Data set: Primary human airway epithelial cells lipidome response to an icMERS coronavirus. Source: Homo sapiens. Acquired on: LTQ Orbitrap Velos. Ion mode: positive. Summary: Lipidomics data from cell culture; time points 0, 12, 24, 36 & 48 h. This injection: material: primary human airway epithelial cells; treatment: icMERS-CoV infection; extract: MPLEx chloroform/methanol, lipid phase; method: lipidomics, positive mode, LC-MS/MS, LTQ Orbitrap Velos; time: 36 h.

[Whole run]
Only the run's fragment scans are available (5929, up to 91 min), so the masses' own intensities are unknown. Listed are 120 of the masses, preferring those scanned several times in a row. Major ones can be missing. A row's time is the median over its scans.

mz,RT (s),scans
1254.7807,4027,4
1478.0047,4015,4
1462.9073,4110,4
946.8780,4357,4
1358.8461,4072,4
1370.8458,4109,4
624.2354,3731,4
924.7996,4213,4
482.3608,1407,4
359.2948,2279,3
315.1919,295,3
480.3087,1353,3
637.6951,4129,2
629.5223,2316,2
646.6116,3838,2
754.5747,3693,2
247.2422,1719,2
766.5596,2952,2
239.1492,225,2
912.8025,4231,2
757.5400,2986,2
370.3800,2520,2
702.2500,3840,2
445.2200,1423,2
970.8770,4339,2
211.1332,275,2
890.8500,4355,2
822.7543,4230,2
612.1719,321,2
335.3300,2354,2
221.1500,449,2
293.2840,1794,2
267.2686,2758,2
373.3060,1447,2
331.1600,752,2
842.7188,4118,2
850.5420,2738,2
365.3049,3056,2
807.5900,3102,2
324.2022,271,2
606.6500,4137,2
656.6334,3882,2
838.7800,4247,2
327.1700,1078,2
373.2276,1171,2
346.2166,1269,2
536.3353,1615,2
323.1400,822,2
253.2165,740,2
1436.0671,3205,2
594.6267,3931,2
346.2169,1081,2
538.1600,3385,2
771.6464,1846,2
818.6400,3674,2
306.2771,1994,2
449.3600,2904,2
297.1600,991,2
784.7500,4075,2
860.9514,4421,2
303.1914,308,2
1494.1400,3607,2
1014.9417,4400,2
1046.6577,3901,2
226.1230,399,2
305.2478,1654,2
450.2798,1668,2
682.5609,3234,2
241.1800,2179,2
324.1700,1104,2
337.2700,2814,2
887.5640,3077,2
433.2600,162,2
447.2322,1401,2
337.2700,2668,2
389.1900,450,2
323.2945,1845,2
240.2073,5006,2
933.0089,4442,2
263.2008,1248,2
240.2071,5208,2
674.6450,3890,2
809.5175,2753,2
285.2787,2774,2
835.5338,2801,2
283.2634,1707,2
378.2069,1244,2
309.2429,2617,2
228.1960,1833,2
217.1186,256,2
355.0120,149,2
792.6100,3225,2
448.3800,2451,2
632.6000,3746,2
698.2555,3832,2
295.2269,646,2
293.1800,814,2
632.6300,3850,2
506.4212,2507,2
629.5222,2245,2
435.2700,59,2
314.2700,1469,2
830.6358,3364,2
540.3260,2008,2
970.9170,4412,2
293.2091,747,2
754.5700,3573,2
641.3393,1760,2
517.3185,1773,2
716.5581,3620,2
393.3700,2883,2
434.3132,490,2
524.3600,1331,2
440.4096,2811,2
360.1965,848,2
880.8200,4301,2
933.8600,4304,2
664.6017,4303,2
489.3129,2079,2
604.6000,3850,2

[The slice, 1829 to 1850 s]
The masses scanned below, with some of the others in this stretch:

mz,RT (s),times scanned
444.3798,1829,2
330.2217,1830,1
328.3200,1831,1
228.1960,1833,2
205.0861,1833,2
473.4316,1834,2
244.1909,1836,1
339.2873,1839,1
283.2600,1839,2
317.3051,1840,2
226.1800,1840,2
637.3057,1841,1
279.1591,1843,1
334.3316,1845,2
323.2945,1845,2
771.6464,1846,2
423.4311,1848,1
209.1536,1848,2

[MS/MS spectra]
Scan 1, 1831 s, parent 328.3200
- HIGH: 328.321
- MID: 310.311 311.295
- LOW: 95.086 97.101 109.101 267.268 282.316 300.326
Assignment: Likely NAE 18:0, CCCCCCCCCCCCCCCCCC(=O)NCCO or a close isomer (C20H41NO2, [M+H]+). Estimated probability 0.83. Likely class: Organonitrogen compounds.
Peak assignments: 95.086 C7H11+ | 97.101 C7H13+ | 109.101 C8H13+ | 267.268 C18H35O+ | 282.316 C19H40N+ | 300.326 C19H42NO+ | 310.311 C20H40NO+ | 311.295 C20H39O2+ | 328.321 precursor

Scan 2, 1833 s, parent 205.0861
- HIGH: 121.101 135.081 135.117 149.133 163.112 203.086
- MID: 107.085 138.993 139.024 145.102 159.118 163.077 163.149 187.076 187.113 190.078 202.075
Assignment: Tentative composition C12H13O3+. This spectrum alone may not be enough to confirm it.

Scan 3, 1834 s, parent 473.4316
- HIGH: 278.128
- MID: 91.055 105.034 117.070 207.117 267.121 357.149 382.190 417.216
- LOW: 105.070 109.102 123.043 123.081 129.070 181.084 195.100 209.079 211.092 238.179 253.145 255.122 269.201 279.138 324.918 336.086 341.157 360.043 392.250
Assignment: Low-mass fragments fit 129.070 C10H9+, 123.081 C8H11O+, 117.070 C9H9+, 109.102 C8H13+, 105.070 C8H9+, 91.055 C7H7+. No formula scored well. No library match.

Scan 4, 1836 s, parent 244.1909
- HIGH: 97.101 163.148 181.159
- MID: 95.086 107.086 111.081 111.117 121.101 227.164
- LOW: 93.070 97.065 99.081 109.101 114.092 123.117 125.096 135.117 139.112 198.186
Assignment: The ion is C13H26NO3+. Estimated probability 1.00.
Peak assignments: 93.070 C7H9+ | 95.086 C7H11+ | 97.065 C6H9O+ | 97.101 C7H13+ | 99.081 C6H11O+ | 107.086 C8H11+ | 109.101 C8H13+ | 111.081 C7H11O+ | 111.117 C8H15+ | 114.092 C6H12NO+ | 121.101 C9H13+ | 123.117 C9H15+ | 125.096 C8H13O+ | 135.117 C10H15+ | 139.112 C9H15O+ | 163.148 C12H19+ | 181.159 C12H21O+ | 198.186 C12H24NO+ | 227.164 C13H23O3+

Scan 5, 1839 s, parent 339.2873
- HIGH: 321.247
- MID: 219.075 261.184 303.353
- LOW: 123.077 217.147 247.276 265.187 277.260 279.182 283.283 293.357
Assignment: Tentative composition C19H40NaO3+. This ion alone may not settle the call.

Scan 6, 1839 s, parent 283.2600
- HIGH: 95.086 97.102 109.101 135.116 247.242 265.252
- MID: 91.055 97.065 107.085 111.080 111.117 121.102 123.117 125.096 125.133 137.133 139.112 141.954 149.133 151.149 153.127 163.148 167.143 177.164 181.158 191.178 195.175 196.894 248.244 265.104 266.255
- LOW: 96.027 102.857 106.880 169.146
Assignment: No formula scored well. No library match.

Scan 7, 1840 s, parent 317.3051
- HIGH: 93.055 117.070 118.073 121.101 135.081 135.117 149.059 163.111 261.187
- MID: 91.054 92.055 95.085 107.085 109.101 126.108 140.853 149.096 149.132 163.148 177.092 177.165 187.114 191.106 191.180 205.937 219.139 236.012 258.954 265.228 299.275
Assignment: Tentative composition C19H41O3+.

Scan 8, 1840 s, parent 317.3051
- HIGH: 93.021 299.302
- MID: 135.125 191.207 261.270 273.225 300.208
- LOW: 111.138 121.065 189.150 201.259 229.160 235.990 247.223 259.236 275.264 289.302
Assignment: Tentative composition C19H41O3+. Much of the strong signal is not assigned to this ion.

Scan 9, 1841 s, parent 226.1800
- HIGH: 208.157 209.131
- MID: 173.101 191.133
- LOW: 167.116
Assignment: The ion is C13H24NO2+. This scan alone may not settle the call. Much of the strong signal is not assigned to this ion.

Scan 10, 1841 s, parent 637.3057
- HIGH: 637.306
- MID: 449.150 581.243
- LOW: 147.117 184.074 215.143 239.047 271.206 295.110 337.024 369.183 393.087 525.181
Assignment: Tentative composition C33H51O8P2+. Estimated probability 0.61.
Ranked candidates for C33H50O8P2 [M+H]+: CC(C)(C)c1ccc(OP2(=O)OCC3(CO2)COP(=O)(Oc2ccc(C(C)(C)C)cc2C(C)(C)C)OC3)c(C(C)(C)C)c1 0.41 | not listed 0.59
Peak assignments: 147.117 C11H15+ | 215.143 C15H19O+ | 239.047 C11H12O4P+ | 271.206 C19H27O+ | 295.110 C15H20O4P+ | 369.183 C19H30O5P+ | 393.087 C15H23O8P2+ | 449.150 C19H31O8P2+ | 525.181 C25H35O8P2+ | 581.243 C29H43O8P2+ | 637.306 precursor

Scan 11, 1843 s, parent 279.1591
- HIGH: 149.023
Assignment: Ion C16H23O4+, likely [M+H]+ of C16H22O4; structure open. Estimated probability 0.99. Likely class: Benzene and substituted derivatives.
Peak assignments: 149.023 C8H5O3+

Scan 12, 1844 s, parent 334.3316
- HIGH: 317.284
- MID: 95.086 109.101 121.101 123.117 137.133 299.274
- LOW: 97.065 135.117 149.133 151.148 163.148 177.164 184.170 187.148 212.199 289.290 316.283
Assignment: Low-mass fragments fit 123.117 C9H15+, 121.101 C9H13+, 109.101 C8H13+, 95.086 C7H11+. No formula scored well. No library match.

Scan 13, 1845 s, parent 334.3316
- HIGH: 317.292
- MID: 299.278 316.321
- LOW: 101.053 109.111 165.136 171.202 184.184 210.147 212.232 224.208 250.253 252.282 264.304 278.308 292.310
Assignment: Tentative composition C19H44NO3+.

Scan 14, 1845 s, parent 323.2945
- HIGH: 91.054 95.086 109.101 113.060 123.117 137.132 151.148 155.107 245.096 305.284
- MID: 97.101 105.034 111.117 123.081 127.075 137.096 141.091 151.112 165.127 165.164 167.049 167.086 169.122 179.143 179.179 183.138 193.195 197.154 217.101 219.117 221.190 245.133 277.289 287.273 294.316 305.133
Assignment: Ion C21H39O2+, likely [M+H]+ of C21H38O2; structure open. Estimated probability 0.78.
Ranked candidates for C21H38O2 [M+H]+: 3-Hexadecyl-5-methylfuran-2(5H)-one, CCCCCCCCCCCCCCCCC1=CC(C)OC1=O 0.10 | not listed 0.90
Peak assignments: 91.054 C7H7+ | 95.086 C7H11+ | 97.101 C7H13+ | 109.101 C8H13+ | 111.117 C8H15+ | 113.060 C6H9O2+ | 123.081 C8H11O+ | 123.117 C9H15+ | 127.075 C7H11O2+ | 137.096 C9H13O+ | 137.132 C10H17+ | 141.091 C8H13O2+ | 151.112 C10H15O+ | 151.148 C11H19+ | 155.107 C9H15O2+ | 165.127 C11H17O+ | 165.164 C12H21+ | 169.122 C10H17O2+ | 179.143 C12H19O+ | 179.179 C13H23+ | 183.138 C11H19O2+ | 193.195 C14H25+ | 197.154 C12H21O2+ | 221.190 C15H25O+ | 277.289 C20H37+ | 287.273 C21H35+ | 305.284 C21H37O+

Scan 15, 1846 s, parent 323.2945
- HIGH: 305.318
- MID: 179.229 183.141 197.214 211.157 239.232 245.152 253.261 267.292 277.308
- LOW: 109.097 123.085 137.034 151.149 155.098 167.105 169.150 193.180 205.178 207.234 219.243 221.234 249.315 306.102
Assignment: The ion is C21H39O2+. This scan alone may not settle the call. Much of the strong signal is not assigned to this ion.

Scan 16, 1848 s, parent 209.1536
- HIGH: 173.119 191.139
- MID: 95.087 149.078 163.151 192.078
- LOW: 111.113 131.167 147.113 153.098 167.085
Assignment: Tentative composition C13H21O2+.

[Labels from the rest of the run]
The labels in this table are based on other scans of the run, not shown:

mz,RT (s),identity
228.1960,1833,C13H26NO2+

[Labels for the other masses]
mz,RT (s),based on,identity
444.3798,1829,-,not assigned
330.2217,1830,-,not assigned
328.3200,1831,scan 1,"likely NAE 18:0 or an isomer, C20H41NO2 [M+H]+"
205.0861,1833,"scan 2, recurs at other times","tentatively C12H13O3+ (perhaps background, or a peak's tail)"
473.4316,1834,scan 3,not assigned
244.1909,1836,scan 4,C13H26NO3+
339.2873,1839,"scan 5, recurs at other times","tentatively C19H40NaO3+ (perhaps background, or a peak's tail)"
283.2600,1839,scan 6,not assigned
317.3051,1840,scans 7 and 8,tentatively C19H41O3+
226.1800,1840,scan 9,probably C13H24NO2+ (the spectrum may be mixed)
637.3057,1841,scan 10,tentatively C33H51O8P2+
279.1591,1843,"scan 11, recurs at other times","probably C16H22O4 [M+H]+ (perhaps background, or a peak's tail)"
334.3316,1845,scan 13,tentatively C19H44NO3+
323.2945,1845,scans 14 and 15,probably C21H38O2 [M+H]+
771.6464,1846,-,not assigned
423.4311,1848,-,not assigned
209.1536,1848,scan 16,tentatively C13H21O2+